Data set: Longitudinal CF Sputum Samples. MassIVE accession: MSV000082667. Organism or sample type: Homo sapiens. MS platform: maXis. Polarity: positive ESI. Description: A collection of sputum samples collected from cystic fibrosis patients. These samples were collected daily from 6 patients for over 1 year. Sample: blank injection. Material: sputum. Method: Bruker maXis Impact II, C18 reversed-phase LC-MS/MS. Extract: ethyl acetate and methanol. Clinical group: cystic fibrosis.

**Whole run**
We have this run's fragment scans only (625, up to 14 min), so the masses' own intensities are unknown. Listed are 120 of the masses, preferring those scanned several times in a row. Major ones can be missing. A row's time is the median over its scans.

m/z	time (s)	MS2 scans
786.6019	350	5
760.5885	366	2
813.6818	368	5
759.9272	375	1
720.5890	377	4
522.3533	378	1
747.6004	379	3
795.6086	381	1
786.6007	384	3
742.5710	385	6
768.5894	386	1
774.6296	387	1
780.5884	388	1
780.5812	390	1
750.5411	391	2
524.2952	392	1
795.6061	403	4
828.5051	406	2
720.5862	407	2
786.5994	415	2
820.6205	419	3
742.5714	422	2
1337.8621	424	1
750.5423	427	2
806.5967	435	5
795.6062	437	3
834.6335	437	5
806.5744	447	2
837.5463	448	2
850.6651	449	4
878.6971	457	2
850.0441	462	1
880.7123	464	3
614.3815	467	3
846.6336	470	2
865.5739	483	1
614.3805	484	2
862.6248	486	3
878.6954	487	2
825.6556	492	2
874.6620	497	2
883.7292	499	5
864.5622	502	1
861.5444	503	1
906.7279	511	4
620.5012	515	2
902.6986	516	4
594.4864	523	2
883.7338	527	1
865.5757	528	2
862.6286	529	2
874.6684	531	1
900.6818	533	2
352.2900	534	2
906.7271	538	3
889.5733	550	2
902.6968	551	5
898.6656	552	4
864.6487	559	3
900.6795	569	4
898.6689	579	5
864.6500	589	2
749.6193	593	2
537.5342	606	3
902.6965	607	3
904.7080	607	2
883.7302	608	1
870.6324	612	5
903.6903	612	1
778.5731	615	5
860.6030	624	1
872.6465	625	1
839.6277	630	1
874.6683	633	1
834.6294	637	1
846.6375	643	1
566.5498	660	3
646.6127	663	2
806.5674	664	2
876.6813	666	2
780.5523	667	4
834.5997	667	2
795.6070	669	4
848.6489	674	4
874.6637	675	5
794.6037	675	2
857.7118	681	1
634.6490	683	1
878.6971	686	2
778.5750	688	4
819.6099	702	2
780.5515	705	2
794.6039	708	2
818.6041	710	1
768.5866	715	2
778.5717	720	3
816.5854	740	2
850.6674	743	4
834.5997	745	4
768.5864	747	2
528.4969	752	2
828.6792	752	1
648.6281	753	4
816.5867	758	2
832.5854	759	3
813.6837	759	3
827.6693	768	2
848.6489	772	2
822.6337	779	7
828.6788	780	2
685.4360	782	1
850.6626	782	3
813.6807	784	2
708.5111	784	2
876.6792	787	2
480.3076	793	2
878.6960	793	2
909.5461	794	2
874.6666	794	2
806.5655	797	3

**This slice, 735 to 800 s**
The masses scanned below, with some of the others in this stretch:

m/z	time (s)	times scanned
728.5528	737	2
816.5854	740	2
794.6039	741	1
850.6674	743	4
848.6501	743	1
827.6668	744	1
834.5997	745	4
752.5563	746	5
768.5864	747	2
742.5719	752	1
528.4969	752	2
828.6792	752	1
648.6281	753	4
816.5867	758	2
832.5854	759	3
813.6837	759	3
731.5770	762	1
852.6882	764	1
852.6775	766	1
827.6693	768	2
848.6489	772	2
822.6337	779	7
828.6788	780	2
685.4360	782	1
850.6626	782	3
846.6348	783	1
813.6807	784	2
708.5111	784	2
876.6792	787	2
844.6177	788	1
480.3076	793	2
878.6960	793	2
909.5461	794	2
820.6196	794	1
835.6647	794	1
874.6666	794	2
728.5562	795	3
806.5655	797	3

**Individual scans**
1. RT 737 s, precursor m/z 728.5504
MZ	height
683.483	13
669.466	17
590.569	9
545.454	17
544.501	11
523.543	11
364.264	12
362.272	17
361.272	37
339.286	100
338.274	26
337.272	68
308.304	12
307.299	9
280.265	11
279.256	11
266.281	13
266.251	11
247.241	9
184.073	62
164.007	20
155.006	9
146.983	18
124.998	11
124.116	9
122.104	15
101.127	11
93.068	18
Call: Ion formula probably C41H79NO7P+. Estimated probability 0.87. Likely class: Glycerophospholipids. This scan alone may not settle the call.
Annotated peaks:
  93.068 = C7H9+
  124.998 = C2H6O4P+
  146.983 = C4H4O4P+
  247.241 = C18H31+
  266.281 = C18H36N+
  280.265 = C18H34NO+
  307.299 = C21H39O+
  337.272 = C21H37O3+
  339.286 = C21H39O3+
  361.272 = C23H37O3+
  364.264 = C25H34NO+
  523.543 = C35H71O2+
  545.454 = C35H61O4+

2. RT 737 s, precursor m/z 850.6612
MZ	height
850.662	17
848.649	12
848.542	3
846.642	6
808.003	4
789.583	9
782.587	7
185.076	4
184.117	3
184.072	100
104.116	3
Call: C50H93NO7P+; most likely C50H92NO7P as [M+H]+. No structure assigned. Estimated probability 0.73.

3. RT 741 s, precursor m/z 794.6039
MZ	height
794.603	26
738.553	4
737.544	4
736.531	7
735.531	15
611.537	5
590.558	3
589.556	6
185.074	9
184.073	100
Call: C46H85NO7P+; most likely C46H84NO7P as [M+H]+. No structure assigned. Estimated probability 0.78. Likely class: Glycerophospholipids. This scan alone may not settle the call.
Annotated peaks:
  589.556 = C39H73O3+
  611.537 = C41H71O3+
  735.531 = C43H76O7P+ (C3H9N lost)
  736.531 = C42H75NO7P+ (C4H10 lost)
  737.544 = C43H78O7P+ (C3H7N lost)
  794.603 = C46H85NO7P+ precursor

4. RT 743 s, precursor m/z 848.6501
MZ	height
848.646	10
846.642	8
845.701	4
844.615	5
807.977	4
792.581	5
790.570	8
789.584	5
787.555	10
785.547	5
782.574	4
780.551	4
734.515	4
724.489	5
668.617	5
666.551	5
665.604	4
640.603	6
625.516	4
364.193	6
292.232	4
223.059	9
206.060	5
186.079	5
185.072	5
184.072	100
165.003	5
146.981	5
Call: A weak lead: PC O-42:6, C50H90NO7P, [M+H]+. Estimated probability 0.57.
Annotated peaks:
  206.060 = C14H8NO+
  364.193 = C23H26NO3+
  640.603 = C43H78NO2+
  666.551 = C40H77NO4P+
  789.584 = C47H82O7P+ (C3H9N lost)
  790.570 = C46H81NO7P+ (C4H10 lost)
  792.581 = C46H83NO7P+ (C4H8 lost)
  848.646 = C50H91NO7P+ precursor

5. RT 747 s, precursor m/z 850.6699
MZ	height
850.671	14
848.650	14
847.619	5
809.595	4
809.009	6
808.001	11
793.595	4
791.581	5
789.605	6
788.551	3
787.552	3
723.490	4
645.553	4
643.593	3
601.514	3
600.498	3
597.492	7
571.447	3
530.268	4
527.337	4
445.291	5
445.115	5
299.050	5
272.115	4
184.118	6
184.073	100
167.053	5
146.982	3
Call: A weak lead: PC O-42:5, C50H92NO7P, [M+H]+. Estimated probability 0.57.

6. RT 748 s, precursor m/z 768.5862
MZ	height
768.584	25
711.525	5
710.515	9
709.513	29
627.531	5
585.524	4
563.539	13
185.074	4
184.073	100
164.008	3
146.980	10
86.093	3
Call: Ion formula probably C44H83NO7P+. This scan alone may not settle the call. Estimated probability 0.73.
Annotated peaks:
  563.539 = C37H71O3+
  627.531 = C41H71O4+
  709.513 = C41H74O7P+ (C3H9N lost)
  711.525 = C41H76O7P+ (C3H7N lost)
  768.584 = C44H83NO7P+ precursor

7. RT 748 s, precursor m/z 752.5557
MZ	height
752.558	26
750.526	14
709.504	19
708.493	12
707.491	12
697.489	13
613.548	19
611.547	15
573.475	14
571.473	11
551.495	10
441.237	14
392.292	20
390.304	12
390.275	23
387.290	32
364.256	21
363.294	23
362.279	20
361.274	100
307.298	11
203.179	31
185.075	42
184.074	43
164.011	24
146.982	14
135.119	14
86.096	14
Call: Ion formula probably C43H79NO7P+. Estimated probability 0.85. Likely class: Glycerophospholipids.
Annotated peaks:
  86.096 = C5H12N+
  164.011 = C4H7NO4P+
  203.179 = C15H23+
  307.298 = C21H39O+
  361.274 = C23H37O3+
  387.290 = C25H39O3+
  441.237 = C23H38O6P+
  571.473 = C37H63O4+
  708.493 = C40H71NO7P+ (C3H8 lost)
  752.558 = C43H79NO7P+ precursor

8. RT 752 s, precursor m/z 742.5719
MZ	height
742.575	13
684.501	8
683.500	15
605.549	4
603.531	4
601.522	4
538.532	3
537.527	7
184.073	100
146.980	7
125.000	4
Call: Likely the lipid PC O-34:3 (C42H80NO7P, [M+H]+). Estimated probability 0.77.
Annotated peaks:
  125.000 = C2H6O4P+
  605.549 = C39H73O4+
  683.500 = C39H72O7P+ (C3H9N lost)
  684.501 = C38H71NO7P+ (C4H10 lost)
  742.575 = C42H81NO7P+ precursor

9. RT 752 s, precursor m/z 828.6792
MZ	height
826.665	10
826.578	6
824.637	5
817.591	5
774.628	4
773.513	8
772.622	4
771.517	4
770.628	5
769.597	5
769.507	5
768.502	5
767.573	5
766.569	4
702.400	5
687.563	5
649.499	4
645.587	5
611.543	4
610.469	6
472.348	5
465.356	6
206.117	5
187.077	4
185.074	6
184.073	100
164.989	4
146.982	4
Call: C48H95NO7P+; most likely C48H94NO7P as [M+H]+. No structure assigned. This scan alone may not settle the call. Estimated probability 0.85.
Annotated peaks:
  206.117 = C12H16NO2+
  687.563 = C40H80O6P+

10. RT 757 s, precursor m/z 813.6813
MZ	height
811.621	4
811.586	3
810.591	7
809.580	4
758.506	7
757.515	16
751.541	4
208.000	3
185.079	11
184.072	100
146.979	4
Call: C47H94N2O6P+; most likely C47H93N2O6P as [M+H]+. No structure assigned. Estimated probability 0.88. Likely class: Sphingolipids. This scan alone may not settle the call.

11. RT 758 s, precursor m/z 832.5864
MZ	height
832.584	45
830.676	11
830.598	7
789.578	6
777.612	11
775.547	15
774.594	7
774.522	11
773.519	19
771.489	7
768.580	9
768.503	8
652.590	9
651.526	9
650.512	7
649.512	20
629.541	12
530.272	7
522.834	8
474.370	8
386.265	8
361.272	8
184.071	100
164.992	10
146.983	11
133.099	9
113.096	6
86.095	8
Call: Likely the lipid PC 40:6;O (C48H84NO9P, [M+H-H2O]+). Estimated probability 0.74.
Annotated peaks:
  86.095 = C5H12N+
  113.096 = C7H13O+
  146.983 = C4H4O4P+
  361.272 = C23H37O3+
  789.578 = C47H82O7P+ (HNCO lost)
  832.584 = C48H83NO8P+ precursor

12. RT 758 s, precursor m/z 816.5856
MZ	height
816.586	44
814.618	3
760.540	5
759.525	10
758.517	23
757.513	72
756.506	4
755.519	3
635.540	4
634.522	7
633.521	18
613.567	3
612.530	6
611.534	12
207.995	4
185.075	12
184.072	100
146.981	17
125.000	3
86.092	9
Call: Ion formula probably C46H84NNaO7P+. Estimated probability 0.66. Likely class: Glycerophospholipids.
Annotated peaks:
  146.981 = C2H5NaO4P+
  757.513 = C43H75NaO7P+ (C3H9N lost)
  759.525 = C43H77NaO7P+ (C3H7N lost)
  816.586 = C46H84NNaO7P+ precursor

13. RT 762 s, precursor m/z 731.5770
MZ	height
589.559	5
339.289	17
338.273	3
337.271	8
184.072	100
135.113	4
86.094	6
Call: Ion formula probably C41H81NO7P+. The selected precursor is its M+1 isotope peak. Estimated probability 0.65.

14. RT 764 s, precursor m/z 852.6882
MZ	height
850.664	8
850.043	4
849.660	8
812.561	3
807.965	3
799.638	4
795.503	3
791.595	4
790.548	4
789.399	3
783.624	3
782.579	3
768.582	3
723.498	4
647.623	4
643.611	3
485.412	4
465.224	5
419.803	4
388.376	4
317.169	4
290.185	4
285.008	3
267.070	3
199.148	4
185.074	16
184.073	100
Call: Likely the lipid PC O-42:4 (C50H94NO7P, [M+H]+). This scan alone may not settle the call. Estimated probability 0.74.
Annotated peaks:
  199.148 = C15H19+
  290.185 = C14H29NO3P+
  317.169 = C12H30O7P+
  388.376 = C23H50NO3+
  799.638 = C50H88O5P+ (2 H2O + NH3 lost)

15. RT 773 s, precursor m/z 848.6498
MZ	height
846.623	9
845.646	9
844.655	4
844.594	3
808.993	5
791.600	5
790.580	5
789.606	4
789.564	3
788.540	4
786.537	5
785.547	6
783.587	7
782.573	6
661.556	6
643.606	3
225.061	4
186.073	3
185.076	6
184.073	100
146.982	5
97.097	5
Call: A weak lead: PC O-42:6, C50H90NO7P, [M+H]+. This scan alone may not settle the call. Estimated probability 0.69.
Annotated peaks:
  661.556 = C38H78O6P+

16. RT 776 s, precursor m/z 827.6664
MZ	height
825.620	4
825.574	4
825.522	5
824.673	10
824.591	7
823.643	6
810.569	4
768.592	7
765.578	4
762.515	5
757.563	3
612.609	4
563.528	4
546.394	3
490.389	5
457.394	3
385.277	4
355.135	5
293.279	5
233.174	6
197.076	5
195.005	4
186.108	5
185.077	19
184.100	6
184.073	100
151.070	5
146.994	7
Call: A weak lead: PC O-40:3, C48H92NO7P, [M+H]+. The selected precursor is its M+1 isotope peak. Estimated probability 0.60.

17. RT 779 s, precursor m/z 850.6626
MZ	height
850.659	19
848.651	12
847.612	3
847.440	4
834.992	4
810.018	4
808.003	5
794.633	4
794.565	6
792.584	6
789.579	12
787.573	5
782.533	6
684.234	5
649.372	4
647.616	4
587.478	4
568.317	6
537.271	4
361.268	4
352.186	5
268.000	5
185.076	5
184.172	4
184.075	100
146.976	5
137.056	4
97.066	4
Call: Likely the lipid PC O-42:5 (C50H92NO7P, [M+H]+). Estimated probability 0.74.
Annotated peaks:
  352.186 = C15H31NO6P+
  647.616 = C46H79O+
  792.584 = C46H83NO7P+ (C4H10 lost)
  850.659 = C50H93NO7P+ precursor

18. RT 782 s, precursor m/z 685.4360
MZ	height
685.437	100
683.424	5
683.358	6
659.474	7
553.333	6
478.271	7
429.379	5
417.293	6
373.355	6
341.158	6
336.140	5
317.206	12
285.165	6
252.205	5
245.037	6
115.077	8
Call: Ion formula probably C42H63NaO4P+. This scan alone may not settle the call.

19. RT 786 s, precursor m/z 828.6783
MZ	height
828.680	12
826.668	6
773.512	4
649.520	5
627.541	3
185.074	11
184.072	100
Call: Lipid: PC O-40:2 (C48H94NO7P, [M+H]+).
Annotated peaks:
  649.520 = C36H74O7P+
  828.680 = C48H95NO7P+ precursor

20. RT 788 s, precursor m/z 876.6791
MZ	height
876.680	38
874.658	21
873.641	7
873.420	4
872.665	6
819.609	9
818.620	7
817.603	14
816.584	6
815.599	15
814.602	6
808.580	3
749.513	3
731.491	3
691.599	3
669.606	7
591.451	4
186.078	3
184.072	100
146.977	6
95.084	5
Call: A weak lead: PC O-44:6, C52H94NO7P, [M+H]+. This scan alone may not settle the call. Estimated probability 0.69.
Annotated peaks:
  95.084 = C7H11+
  814.602 = C49H85NO6P+
  817.603 = C49H86O7P+ (C3H9N lost)
  876.680 = C52H95NO7P+ precursor

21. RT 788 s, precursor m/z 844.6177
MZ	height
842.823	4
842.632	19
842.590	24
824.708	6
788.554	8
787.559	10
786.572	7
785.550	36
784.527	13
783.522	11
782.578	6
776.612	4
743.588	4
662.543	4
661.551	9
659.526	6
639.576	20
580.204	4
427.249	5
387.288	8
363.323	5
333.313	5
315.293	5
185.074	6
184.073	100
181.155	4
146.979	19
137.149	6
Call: Ion formula probably C48H88NNaO7P+. Estimated probability 0.52.
Annotated peaks:
  639.576 = C38H81NaO3P+
  785.550 = C45H79NaO7P+ (C3H9N lost)
  787.559 = C45H81NaO7P+ (C3H7N lost)
  788.554 = C44H80NNaO7P+ (C4H8 lost)

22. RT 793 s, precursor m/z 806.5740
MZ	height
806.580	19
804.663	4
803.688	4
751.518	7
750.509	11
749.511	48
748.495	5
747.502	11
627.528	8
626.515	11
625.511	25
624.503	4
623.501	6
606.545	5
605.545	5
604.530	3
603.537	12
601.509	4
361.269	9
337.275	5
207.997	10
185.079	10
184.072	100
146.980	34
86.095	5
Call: C46H81NO8P+; most likely C46H80NO8P as [M+H]+. No structure assigned. Estimated probability 0.75. Likely class: Glycerophospholipids. This scan alone may not settle the call.
Annotated peaks:
  86.095 = C5H12N+
  185.079 = C9H13O4+
  603.537 = C39H71O4+
  606.545 = C38H72NO4+
  748.495 = C42H71NO8P+ (C4H10 lost)
  749.511 = C43H74O8P+ (C3H7N lost)
  750.509 = C42H73NO8P+ (C4H8 lost)

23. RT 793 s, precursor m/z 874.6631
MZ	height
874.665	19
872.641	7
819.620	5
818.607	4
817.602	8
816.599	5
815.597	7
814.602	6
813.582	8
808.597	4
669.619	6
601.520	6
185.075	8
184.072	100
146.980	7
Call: A weak lead: PC O-44:7, C52H92NO7P, [M+H]+. This scan alone may not settle the call. Estimated probability 0.68.
Annotated peaks:
  601.520 = C39H69O4+
  669.619 = C45H81O3+
  814.602 = C49H85NO6P+ (C3H8O lost)
  815.597 = C49H84O7P+ (C3H9N lost)
  817.602 = C49H86O7P+ (C3H7N lost)
  818.607 = C48H85NO7P+ (C4H8 lost)
  819.620 = C49H88O7P+ (C3H5N lost)
  874.665 = C52H93NO7P+ precursor

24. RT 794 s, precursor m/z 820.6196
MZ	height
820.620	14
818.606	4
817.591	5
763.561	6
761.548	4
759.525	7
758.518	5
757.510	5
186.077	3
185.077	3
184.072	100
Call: Likely the lipid PC O-40:6 (C48H86NO7P, [M+H]+). This scan alone may not settle the call. Estimated probability 0.76.
Annotated peaks:
  763.561 = C45H80O7P+ (C3H7N lost)
  820.620 = C48H87NO7P+ precursor

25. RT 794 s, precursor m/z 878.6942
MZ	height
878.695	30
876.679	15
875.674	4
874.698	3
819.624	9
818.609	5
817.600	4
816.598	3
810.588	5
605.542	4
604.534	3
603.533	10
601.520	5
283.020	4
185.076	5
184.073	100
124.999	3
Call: C52H97NO7P+; most likely C52H96NO7P as [M+H]+. No structure assigned. Estimated probability 0.81.
Annotated peaks:
  601.520 = C39H69O4+
  603.533 = C39H71O4+
  819.624 = C49H88O7P+ (C3H9N lost)
  878.695 = C52H97NO7P+ precursor

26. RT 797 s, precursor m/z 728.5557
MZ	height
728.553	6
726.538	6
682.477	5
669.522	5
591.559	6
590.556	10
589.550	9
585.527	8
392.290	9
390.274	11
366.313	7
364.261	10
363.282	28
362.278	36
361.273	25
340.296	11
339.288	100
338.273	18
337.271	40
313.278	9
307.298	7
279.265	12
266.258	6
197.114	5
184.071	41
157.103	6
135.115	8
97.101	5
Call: Likely the lipid PE O-36:3 (C41H78NO7P, [M+H]+). Estimated probability 0.90.
Annotated peaks:
  97.101 = C7H13+
  279.265 = C19H35O+
  307.298 = C21H39O+
  337.271 = C21H37O3+
  339.288 = C21H39O3+
  361.273 = C23H37O3+
  362.278 = C19H41NO3P+
  390.274 = C20H41NO4P+
  392.290 = C20H43NO4P+
  585.527 = C39H69O3+
  669.522 = C39H74O6P+ (C2H5NO lost)
  728.553 = C41H79NO7P+ precursor

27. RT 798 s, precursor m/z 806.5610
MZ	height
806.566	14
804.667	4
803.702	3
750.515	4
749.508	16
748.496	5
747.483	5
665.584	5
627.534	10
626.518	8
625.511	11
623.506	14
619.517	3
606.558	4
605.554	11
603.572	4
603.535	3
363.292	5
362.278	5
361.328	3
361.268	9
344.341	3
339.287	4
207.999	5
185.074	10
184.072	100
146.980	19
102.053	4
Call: C46H81NO8P+; most likely C46H80NO8P as [M+H]+. No structure assigned. Estimated probability 0.87. Likely class: Glycerophospholipids.
Annotated peaks:
  207.999 = C5H7NO6P+
  362.278 = C19H41NO3P+
  603.572 = C40H75O3+
  605.554 = C39H73O4+
  623.506 = C41H67O4+
  627.534 = C41H71O4+
  665.584 = C45H77O3+
  748.496 = C42H71NO8P+ (C4H10 lost)
  749.508 = C43H74O8P+ (C3H7N lost)
  806.566 = C46H81NO8P+ precursor

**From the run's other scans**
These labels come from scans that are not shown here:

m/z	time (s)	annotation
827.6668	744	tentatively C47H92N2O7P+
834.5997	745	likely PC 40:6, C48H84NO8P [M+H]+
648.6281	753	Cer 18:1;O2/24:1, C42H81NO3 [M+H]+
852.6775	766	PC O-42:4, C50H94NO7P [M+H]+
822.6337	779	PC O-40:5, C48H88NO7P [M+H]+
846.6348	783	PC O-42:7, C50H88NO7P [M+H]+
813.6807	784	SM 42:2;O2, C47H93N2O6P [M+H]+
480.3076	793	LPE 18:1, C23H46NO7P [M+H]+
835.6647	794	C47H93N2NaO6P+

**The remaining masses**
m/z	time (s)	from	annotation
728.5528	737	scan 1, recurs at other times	tentatively C41H79NO7P+ (perhaps background, or a peak's tail)
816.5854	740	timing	probably [M+Na]+ of the molecule that gives 794.6039 (C46H84NO7P)
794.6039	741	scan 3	probably C46H84NO7P [M+H]+
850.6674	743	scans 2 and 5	tentatively PC O-42:5, C50H92NO7P [M+H]+
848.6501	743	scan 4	tentatively PC O-42:6, C50H90NO7P [M+H]+
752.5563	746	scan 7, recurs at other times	tentatively C43H79NO7P+ (perhaps background, or a peak's tail)
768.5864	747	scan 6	tentatively C44H83NO7P+
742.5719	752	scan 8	likely PC O-34:3, C42H80NO7P [M+H]+
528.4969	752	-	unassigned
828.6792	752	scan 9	probably C48H94NO7P [M+H]+
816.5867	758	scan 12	tentatively C46H84NNaO7P+
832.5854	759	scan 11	likely PC 40:6;O, C48H84NO9P [M+H-H2O]+
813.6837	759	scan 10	probably C47H93N2O6P [M+H]+
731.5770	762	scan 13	perhaps an isotope peak of C41H81NO7P+
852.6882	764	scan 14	likely PC O-42:4, C50H94NO7P [M+H]+
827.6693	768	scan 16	perhaps an isotope peak of C48H93NO7P+
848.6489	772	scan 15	tentatively PC O-42:6, C50H90NO7P [M+H]+
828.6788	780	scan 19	PC O-40:2, C48H94NO7P [M+H]+
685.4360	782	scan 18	tentatively C42H63NaO4P+
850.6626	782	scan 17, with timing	likely PC O-42:5, C50H92NO7P [M+H]+, though it may just be [M+Na]+ of the molecule that gives 828.6788 (PC O-40:2)
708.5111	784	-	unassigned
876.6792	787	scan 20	tentatively PC O-44:6, C52H94NO7P [M+H]+
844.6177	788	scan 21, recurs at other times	tentatively C48H88NNaO7P+ (perhaps background, or a peak's tail)
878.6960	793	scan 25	probably C52H96NO7P [M+H]+
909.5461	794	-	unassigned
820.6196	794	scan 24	likely PC O-40:6, C48H86NO7P [M+H]+
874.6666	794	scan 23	tentatively PC O-44:7, C52H92NO7P [M+H]+
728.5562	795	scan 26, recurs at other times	likely PE O-36:3, C41H78NO7P [M+H]+ (perhaps background, or a peak's tail)
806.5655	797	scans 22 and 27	probably C46H80NO8P [M+H]+

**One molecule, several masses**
- At 741 s, 2 masses probably come from one molecule, C46H84NO7P: 794.6039 [M+H]+ and 816.5854 [M+Na]+.